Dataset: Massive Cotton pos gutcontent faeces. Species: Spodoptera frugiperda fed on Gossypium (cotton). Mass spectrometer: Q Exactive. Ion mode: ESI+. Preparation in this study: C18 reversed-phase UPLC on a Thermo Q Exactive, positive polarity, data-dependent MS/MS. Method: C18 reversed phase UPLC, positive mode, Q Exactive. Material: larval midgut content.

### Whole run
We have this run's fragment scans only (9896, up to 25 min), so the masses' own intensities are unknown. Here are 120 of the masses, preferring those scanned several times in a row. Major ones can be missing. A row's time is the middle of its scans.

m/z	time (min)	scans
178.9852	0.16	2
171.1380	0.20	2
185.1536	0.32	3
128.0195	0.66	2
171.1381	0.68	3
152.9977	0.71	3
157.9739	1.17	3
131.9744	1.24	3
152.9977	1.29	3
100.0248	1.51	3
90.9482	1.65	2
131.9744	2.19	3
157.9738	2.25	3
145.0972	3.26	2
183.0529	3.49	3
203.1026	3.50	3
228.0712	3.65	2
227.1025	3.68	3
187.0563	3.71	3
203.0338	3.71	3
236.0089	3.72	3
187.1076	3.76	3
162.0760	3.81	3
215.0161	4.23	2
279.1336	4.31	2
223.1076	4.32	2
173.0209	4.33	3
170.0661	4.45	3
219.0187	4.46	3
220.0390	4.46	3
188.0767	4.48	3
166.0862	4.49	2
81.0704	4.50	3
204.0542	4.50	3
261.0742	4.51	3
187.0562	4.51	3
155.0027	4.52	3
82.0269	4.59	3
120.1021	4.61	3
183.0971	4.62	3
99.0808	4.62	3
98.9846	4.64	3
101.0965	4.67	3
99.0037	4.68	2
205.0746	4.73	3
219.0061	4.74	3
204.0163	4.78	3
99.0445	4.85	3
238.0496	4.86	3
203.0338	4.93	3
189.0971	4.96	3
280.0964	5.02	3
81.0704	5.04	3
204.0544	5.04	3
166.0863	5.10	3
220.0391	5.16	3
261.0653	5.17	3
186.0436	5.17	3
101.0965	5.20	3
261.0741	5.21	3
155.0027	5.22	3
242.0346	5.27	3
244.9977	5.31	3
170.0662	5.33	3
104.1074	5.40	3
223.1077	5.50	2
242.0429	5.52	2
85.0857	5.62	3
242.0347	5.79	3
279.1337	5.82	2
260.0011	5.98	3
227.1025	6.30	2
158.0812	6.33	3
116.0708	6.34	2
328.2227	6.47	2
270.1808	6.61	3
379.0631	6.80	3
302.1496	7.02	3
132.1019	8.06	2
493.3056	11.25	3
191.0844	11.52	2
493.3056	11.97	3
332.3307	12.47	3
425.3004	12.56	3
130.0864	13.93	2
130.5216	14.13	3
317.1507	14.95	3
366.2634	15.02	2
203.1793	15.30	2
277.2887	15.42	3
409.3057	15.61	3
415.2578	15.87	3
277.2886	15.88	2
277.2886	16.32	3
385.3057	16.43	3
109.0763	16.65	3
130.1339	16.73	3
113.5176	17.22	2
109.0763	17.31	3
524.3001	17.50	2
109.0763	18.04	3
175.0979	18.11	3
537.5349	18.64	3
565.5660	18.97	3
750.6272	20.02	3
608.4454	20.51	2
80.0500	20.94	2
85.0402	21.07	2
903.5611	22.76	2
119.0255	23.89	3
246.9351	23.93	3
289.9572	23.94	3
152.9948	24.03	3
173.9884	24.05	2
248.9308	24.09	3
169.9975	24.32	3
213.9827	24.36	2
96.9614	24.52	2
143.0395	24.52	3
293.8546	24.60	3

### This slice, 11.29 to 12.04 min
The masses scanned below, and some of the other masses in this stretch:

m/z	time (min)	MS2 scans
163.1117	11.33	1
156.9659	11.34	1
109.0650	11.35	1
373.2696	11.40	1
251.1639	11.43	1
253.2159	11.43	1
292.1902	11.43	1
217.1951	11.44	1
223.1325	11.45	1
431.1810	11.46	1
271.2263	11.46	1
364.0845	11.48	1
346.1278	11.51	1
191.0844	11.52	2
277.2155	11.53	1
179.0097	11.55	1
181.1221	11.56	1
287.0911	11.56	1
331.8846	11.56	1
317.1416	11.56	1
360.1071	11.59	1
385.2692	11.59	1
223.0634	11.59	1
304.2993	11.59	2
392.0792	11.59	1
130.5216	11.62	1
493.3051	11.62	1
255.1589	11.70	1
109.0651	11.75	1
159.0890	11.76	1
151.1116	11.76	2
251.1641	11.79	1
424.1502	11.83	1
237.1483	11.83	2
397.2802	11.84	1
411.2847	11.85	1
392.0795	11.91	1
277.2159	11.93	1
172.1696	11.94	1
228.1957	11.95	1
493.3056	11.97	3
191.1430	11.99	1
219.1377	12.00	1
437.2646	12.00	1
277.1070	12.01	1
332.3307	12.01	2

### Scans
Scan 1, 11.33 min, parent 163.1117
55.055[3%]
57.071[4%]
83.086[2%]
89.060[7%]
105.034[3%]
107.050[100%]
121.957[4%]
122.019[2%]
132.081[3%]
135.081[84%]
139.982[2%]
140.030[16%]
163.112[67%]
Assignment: The ion is C11H15O+.
Peaks: 107.050 = C7H7O+; 135.081 = C9H11O+; 163.112 = C11H15O+ (precursor)
Chance of each structure for C11H16O2 [M+H-H2O]+: 1-(4-ethoxyphenyl)propan-1-ol, CCOc1ccc(C(O)CC)cc1 18%; something else 82%

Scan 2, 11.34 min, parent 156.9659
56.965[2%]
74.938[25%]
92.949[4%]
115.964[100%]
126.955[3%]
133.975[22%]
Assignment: Reads as inorganic or metal-containing ion.

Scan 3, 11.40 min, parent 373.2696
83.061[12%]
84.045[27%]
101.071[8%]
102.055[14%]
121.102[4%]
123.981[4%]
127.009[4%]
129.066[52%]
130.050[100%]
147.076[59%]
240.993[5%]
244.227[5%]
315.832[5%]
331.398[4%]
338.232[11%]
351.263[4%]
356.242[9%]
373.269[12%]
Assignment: Likely formula C19H36N2O5 ([M+H]+, ion C19H37N2O5+). Likely class: Carboxylic acids and derivatives.
Peaks: 83.061 = C4H7N2+; 84.045 = C4H6NO+; 101.071 = C4H9N2O+; 102.055 = C4H8NO2+; 121.102 = C9H13+; 129.066 = C5H9N2O2+; 130.050 = C5H8NO3+; 147.076 = C5H11N2O3+; 244.227 = C14H30NO2+; 373.269 = C19H37N2O5+ (precursor)
Chance of each structure for C19H36N2O5 [M+H]+: 3-hydroxytetradecanoyl glutamine, CCCCCCCCCCCC(O)CC(=O)NC(CCC(N)=O)C(=O)O (in silico) 12%; something else 88%

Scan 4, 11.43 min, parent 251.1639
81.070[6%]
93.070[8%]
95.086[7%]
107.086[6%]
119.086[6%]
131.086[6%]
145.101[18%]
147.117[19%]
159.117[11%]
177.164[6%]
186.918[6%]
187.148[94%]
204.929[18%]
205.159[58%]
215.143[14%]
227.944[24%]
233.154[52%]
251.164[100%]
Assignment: The ion is C15H23O3+.
Peaks: 81.070 = C6H9+; 93.070 = C7H9+; 95.086 = C7H11+; 107.086 = C8H11+; 119.086 = C9H11+; 131.086 = C10H11+; 145.101 = C11H13+; 147.117 = C11H15+; 159.117 = C12H15+; 177.164 = C13H21+; 187.148 = C14H19+; 205.159 = C14H21O+; 215.143 = C15H19O+; 233.154 = C15H21O2+; 251.164 = C15H23O3+ (precursor)

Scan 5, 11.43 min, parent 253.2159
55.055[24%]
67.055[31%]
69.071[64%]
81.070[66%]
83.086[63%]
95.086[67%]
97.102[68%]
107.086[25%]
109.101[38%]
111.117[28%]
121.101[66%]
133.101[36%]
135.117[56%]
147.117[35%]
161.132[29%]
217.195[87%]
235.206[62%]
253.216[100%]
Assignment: The ion is C16H29O2+. Likely class: Fatty Acyls.
Peaks: 55.055 = C4H7+; 67.055 = C5H7+; 69.071 = C5H9+; 81.070 = C6H9+; 83.086 = C6H11+; 95.086 = C7H11+; 97.102 = C7H13+; 107.086 = C8H11+; 109.101 = C8H13+; 111.117 = C8H15+; 121.101 = C9H13+; 133.101 = C10H13+; 135.117 = C10H15+; 217.195 = C16H25+; 235.206 = C16H27O+; 253.216 = C16H29O2+ (precursor)

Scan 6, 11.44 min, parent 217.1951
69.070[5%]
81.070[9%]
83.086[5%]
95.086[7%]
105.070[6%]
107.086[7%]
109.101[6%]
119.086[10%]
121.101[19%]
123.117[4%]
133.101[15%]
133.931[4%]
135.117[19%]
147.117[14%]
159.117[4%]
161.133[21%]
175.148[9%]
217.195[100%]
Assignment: The ion is C16H25+.
Peaks: 69.070 = C5H9+; 81.070 = C6H9+; 83.086 = C6H11+; 95.086 = C7H11+; 105.070 = C8H9+; 107.086 = C8H11+; 109.101 = C8H13+; 119.086 = C9H11+; 121.101 = C9H13+; 123.117 = C9H15+; 133.101 = C10H13+; 135.117 = C10H15+; 147.117 = C11H15+; 159.117 = C12H15+; 161.133 = C12H17+; 175.148 = C13H19+; 217.195 = C16H25+ (precursor)

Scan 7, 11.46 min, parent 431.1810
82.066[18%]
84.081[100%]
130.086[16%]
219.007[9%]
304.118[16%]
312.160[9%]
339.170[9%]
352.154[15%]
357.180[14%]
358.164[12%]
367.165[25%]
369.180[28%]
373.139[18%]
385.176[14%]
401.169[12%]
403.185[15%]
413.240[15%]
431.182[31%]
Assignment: Losses from the precursor: CH2O2 to 385.176, CH2O2 + H2O to 367.165. Fragments with one fitting formula: 130.086 C6H12NO2+, 84.081 C5H10N+, 82.066 C5H8N+. Possible markers: 84.081 (lysine or pipecolate immonium). No formula scored well. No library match.

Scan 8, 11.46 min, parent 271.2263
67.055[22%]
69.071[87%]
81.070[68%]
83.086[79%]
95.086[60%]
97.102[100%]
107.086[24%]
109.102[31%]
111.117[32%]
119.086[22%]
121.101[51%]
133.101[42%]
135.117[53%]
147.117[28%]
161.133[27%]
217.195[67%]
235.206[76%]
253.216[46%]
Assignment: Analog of 16-hydroxypalmitic acid (O=C(O)CCCCCCCCCCCCCCCO); mass difference -2.0157, -H2. Ion C16H31O3+, neutral C16H30O3. Suggests two fewer hydrogens (one more ring or double bond). The formula is firmer than the structure.
Peaks: 67.055 = C5H7+; 69.071 = C5H9+; 81.070 = C6H9+; 83.086 = C6H11+; 95.086 = C7H11+; 97.102 = C7H13+; 107.086 = C8H11+; 109.102 = C8H13+; 111.117 = C8H15+; 119.086 = C9H11+; 121.101 = C9H13+; 133.101 = C10H13+; 135.117 = C10H15+; 147.117 = C11H15+; 217.195 = C16H25+; 235.206 = C16H27O+

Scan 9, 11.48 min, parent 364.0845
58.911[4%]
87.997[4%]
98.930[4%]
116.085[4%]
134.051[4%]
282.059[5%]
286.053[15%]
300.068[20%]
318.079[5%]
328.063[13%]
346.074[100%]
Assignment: Losses from the precursor: H2O to 346.074, 2 H2O to 328.063. No formula scored well. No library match.

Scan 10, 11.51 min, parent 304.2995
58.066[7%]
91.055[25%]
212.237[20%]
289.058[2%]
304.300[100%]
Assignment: Benzododecinium, CCCCCCCCCCCC[N+](C)(C)Cc1ccccc1 or a close isomer (C21H38N, [M]+). Likely class: Benzene and substituted derivatives.
Peaks: 58.066 = C3H8N+; 91.055 = C7H7+; 212.237 = C14H30N+; 304.300 = C21H38N+ (precursor)

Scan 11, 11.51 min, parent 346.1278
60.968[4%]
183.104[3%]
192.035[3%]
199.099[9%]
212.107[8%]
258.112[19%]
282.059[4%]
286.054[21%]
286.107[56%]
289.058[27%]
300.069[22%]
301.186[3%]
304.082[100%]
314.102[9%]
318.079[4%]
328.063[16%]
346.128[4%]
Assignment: Losses from the precursor: C3H6 to 304.082, C2H4O2 to 286.107. Ranked ion formulas (unconfirmed): C18H20NO6+ 0.85. Top candidate: [M+H]+ of C18H19NO6. Assuming C18H20NO6+: peaks explained: 314.102 C17H16NO5+, 304.082 C15H14NO6+, 286.107 C16H16NO4+, 258.112 C15H16NO3+, 212.107 C14H14NO+. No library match.

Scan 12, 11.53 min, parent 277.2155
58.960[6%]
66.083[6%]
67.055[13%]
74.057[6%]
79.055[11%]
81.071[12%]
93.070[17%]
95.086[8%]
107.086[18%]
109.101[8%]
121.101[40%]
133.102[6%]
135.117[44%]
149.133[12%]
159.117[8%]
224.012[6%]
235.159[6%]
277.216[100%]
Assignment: The ion is C18H29O2+. Likely class: Fatty Acyls.
Peaks: 67.055 = C5H7+; 79.055 = C6H7+; 81.071 = C6H9+; 93.070 = C7H9+; 95.086 = C7H11+; 107.086 = C8H11+; 109.101 = C8H13+; 121.101 = C9H13+; 133.102 = C10H13+; 135.117 = C10H15+; 149.133 = C11H17+; 159.117 = C12H15+; 277.216 = C18H29O2+ (precursor)

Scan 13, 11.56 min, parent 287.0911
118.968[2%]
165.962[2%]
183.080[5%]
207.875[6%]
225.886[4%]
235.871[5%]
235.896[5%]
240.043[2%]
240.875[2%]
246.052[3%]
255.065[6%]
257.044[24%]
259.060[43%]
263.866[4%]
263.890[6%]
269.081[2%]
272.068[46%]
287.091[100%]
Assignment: The ion is C16H15O5+.
Peaks: 183.080 = C13H11O+; 257.044 = C14H9O5+; 259.060 = C14H11O5+; 272.068 = C15H12O5+•; 287.091 = C16H15O5+ (precursor)

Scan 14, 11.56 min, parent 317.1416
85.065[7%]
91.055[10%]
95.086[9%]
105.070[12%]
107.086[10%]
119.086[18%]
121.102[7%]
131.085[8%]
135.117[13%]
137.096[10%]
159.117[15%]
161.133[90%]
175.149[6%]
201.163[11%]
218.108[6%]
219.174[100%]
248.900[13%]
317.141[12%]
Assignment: The ion is C15H25O5S+.
Peaks: 85.065 = C5H9O+; 91.055 = C7H7+; 95.086 = C7H11+; 105.070 = C8H9+; 107.086 = C8H11+; 119.086 = C9H11+; 121.102 = C9H13+; 131.085 = C10H11+; 135.117 = C10H15+; 137.096 = C9H13O+; 159.117 = C12H15+; 161.133 = C12H17+; 175.149 = C13H19+; 219.174 = C15H23O+; 317.141 = C15H25O5S+ (precursor)

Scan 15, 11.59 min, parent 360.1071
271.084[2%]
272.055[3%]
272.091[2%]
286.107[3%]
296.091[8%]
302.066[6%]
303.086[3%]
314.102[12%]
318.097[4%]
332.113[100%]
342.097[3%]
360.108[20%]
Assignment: Ion C18H18NO7+; neutral C18H17NO7, RDBE 11; structure open.
Peaks: 296.091 = C17H14NO4+; 302.066 = C15H12NO6+; 314.102 = C17H16NO5+; 332.113 = C17H18NO6+; 360.108 = C18H18NO7+ (precursor)

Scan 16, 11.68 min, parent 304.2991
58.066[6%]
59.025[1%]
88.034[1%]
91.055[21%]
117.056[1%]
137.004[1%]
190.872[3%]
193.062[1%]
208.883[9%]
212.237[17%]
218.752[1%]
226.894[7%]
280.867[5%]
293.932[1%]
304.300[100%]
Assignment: Benzododecinium, CCCCCCCCCCCC[N+](C)(C)Cc1ccccc1 or a close isomer (C21H38N, [M]+). Likely class: Benzene and substituted derivatives.
Peaks: 58.066 = C3H8N+; 91.055 = C7H7+; 212.237 = C14H30N+; 304.300 = C21H38N+ (precursor)

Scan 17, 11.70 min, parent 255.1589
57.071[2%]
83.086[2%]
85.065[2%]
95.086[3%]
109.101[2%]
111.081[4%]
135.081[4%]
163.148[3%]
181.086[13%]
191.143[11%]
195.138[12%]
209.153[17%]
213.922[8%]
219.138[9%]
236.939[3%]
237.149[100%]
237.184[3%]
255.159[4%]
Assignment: Likely formula C14H22O4 ([M+H]+, ion C14H23O4+).
Peaks: 181.086 = C10H13O3+; 191.143 = C13H19O+; 195.138 = C12H19O2+; 209.153 = C13H21O2+; 219.138 = C14H19O2+; 237.149 = C14H21O3+; 255.159 = C14H23O4+ (precursor)

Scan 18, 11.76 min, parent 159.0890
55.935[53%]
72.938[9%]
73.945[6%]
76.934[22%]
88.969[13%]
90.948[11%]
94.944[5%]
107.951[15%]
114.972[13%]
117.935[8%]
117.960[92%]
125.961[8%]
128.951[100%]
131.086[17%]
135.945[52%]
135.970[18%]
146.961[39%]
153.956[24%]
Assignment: Reads as inorganic or metal-containing ion.

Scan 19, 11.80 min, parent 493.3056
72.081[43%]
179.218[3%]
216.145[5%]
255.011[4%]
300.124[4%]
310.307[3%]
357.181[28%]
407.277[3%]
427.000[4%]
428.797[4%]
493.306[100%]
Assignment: Tentative composition C30H41N2O4+.
Peaks: 72.081 = C4H10N+; 300.124 = C17H18NO4+; 357.181 = C20H25N2O4+; 493.306 = C30H41N2O4+ (precursor)
Chance of each structure for C30H40N2O4 [M+H]+: COC1=CC(C2CCc3cc(O)ccc3C2)C(N(C)Cc2ccc(OCCN(C)C)cc2)C=C1OC 9%; COC1=CC(N(CCO)Cc2ccc(OCCN(C)C)cc2)C(C2CCc3cc(O)ccc3C2)C=C1 4%; something else 87%

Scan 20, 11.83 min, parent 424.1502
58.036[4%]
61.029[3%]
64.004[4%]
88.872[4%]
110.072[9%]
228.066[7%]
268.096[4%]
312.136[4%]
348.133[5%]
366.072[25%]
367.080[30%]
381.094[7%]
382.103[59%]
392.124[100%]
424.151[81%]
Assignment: Ranked ion formulas (unconfirmed): C22H22N3O6+ 0.80. Top candidate: [M+H]+ of C22H21N3O6. Assuming C22H22N3O6+: assigned product ions: 392.124 C21H18N3O5+, 382.103 C19H16N3O6+, 366.072 C18H12N3O6+, 228.066 C13H10NO3+, 110.072 C5H8N3+. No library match.

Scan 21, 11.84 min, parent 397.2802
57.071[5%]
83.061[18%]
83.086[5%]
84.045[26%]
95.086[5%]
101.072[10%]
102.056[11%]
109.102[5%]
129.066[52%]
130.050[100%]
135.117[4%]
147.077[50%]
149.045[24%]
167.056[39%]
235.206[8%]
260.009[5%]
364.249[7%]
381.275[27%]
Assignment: Fragments with one fitting formula: 149.045 C5H9O5+, 147.077 C5H11N2O3+, 130.050 C5H8NO3+, 129.066 C5H9N2O2+, 102.056 C4H8NO2+, 101.072 C4H9N2O+, 95.086 C7H11+, 84.045 C4H6NO+, 83.086 C6H11+, 83.061 C4H7N2+. Possible markers: 84.045 (glutamate or glutamine fragment). No formula scored well. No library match.

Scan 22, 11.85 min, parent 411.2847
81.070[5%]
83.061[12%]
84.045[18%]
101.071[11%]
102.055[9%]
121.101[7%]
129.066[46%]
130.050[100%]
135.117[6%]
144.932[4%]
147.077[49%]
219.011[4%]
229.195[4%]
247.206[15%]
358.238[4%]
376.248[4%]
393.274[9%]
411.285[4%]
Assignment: Likely formula C22H38N2O5 ([M+H]+, ion C22H39N2O5+). Likely class: Carboxylic acids and derivatives.
Peaks: 81.070 = C6H9+; 83.061 = C4H7N2+; 84.045 = C4H6NO+; 101.071 = C4H9N2O+; 102.055 = C4H8NO2+; 121.101 = C9H13+; 129.066 = C5H9N2O2+; 130.050 = C5H8NO3+; 135.117 = C10H15+; 147.077 = C5H11N2O3+; 229.195 = C17H25+; 247.206 = C17H27O+; 393.274 = C22H37N2O4+; 411.285 = C22H39N2O5+ (precursor)

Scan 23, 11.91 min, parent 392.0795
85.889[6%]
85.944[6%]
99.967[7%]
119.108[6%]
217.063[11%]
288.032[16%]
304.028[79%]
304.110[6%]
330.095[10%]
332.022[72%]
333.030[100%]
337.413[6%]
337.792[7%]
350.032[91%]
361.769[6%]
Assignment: Ranked ion formulas (unconfirmed): C18H18NO7S+ 0.74. Top candidate: [M+H]+ of C18H17NO7S. Assuming C18H18NO7S+: fragments: 350.032 C15H12NO7S+, 332.022 C15H10NO6S+, 304.028 C14H10NO5S+, 288.032 C14H10NO4S+. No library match.

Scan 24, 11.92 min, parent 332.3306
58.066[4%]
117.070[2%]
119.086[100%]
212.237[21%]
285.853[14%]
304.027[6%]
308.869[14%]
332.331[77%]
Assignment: The ion is C23H42N+. This scan alone may not settle the call.
Peaks: 58.066 = C3H8N+; 119.086 = C9H11+; 212.237 = C14H30N+; 332.331 = C23H42N+ (precursor)

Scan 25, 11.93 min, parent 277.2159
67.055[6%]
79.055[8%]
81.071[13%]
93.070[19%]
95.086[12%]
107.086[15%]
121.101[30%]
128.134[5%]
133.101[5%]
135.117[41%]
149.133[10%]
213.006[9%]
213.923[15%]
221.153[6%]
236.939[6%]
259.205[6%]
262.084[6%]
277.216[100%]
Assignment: The ion is C18H29O2+. Likely class: Fatty Acyls.
Peaks: 67.055 = C5H7+; 79.055 = C6H7+; 81.071 = C6H9+; 93.070 = C7H9+; 95.086 = C7H11+; 107.086 = C8H11+; 121.101 = C9H13+; 133.101 = C10H13+; 135.117 = C10H15+; 149.133 = C11H17+; 221.153 = C14H21O2+; 277.216 = C18H29O2+ (precursor)

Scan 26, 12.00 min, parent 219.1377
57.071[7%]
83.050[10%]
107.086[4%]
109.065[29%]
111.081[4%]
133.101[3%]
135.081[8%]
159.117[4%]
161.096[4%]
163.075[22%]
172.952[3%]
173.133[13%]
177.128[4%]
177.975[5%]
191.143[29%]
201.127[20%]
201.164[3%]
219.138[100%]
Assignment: The ion is C14H19O2+.
Peaks: 57.071 = C4H9+; 83.050 = C5H7O+; 107.086 = C8H11+; 109.065 = C7H9O+; 111.081 = C7H11O+; 133.101 = C10H13+; 135.081 = C9H11O+; 159.117 = C12H15+; 161.096 = C11H13O+; 163.075 = C10H11O2+; 173.133 = C13H17+; 177.128 = C12H17O+; 191.143 = C13H19O+; 201.127 = C14H17O+; 219.138 = C14H19O2+ (precursor)

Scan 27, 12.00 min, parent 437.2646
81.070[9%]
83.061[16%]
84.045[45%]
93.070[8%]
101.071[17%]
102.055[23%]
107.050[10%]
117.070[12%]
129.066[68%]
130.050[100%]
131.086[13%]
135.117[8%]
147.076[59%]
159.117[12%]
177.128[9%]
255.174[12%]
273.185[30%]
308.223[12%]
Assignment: Likely formula C23H36N2O6 ([M+H]+, ion C23H37N2O6+). Likely class: Carboxylic acids and derivatives.
Peaks: 81.070 = C6H9+; 83.061 = C4H7N2+; 84.045 = C4H6NO+; 93.070 = C7H9+; 101.071 = C4H9N2O+; 102.055 = C4H8NO2+; 107.050 = C7H7O+; 117.070 = C9H9+; 129.066 = C5H9N2O2+; 130.050 = C5H8NO3+; 131.086 = C10H11+; 135.117 = C10H15+; 147.076 = C5H11N2O3+; 159.117 = C12H15+; 177.128 = C12H17O+; 255.174 = C18H23O+; 273.185 = C18H25O2+; 308.223 = C18H30NO3+

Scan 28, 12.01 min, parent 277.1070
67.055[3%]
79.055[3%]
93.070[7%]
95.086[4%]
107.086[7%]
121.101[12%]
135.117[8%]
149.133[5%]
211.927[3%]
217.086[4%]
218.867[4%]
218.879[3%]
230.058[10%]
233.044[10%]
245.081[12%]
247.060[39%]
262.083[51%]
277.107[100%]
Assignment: Likely formula C15H16O5 ([M+H]+, ion C15H17O5+).
Peaks: 67.055 = C5H7+; 79.055 = C6H7+; 93.070 = C7H9+; 95.086 = C7H11+; 107.086 = C8H11+; 121.101 = C9H13+; 217.086 = C13H13O3+; 230.058 = C13H10O4+•; 233.044 = C12H9O5+; 245.081 = C14H13O4+; 247.060 = C13H11O5+; 262.083 = C14H14O5+•; 277.107 = C15H17O5+ (precursor)
Chance of each structure for C15H16O5 [M+H]+: COc1c(C)oc2c3c(cc(OC)c2c1=O)OC(C)C3 26%; 7-hydroxy-3,5-dimethoxy-2-methyl-8-prop-2-enylchromen-4-one, C=CCc1c(O)cc(OC)c2c(=O)c(OC)c(C)oc12 5%; something else 69%

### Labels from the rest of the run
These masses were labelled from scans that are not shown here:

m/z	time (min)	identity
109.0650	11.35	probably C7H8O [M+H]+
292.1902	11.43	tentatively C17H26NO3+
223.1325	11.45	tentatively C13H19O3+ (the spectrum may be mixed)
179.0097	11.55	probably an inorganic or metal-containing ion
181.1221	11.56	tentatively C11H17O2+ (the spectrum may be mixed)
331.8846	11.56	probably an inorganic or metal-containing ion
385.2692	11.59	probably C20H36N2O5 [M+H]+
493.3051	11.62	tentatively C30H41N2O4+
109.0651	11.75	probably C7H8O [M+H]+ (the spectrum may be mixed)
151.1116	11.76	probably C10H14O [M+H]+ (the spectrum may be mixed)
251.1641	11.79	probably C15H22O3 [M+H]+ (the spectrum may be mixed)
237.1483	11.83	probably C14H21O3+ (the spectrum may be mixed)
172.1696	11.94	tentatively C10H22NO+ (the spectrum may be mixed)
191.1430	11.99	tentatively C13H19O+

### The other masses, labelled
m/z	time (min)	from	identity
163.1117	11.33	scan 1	C11H15O+
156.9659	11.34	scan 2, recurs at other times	probably an inorganic or metal-containing ion (perhaps background, or a peak's tail)
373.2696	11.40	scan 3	probably C19H36N2O5 [M+H]+
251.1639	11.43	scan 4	C15H23O3+
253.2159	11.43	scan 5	C16H29O2+
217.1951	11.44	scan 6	C16H25+
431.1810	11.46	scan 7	unknown
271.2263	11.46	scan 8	C16H31O3+
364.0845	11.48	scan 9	unknown
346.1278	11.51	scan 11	unknown
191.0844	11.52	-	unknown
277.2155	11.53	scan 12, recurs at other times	C18H29O2+ (perhaps background, or a peak's tail)
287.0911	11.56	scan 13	C16H15O5+
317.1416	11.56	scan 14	C15H25O5S+
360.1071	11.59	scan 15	C18H18NO7+
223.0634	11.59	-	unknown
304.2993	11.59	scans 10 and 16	Benzododecinium or an isomer, C21H38N [M]+, usually a lab contaminant
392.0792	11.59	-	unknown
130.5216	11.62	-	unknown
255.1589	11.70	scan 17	probably C14H22O4 [M+H]+
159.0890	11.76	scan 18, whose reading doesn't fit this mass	unknown
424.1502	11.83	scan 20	unknown
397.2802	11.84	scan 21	unknown
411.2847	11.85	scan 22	probably C22H38N2O5 [M+H]+
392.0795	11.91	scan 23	unknown
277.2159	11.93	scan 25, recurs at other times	C18H29O2+ (perhaps background, or a peak's tail)
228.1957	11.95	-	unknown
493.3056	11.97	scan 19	tentatively C30H41N2O4+
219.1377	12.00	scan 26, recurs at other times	C14H19O2+ (perhaps background, or a peak's tail)
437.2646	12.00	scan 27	probably C23H36N2O6 [M+H]+
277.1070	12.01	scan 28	probably C15H16O5 [M+H]+
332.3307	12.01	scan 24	probably C23H42N+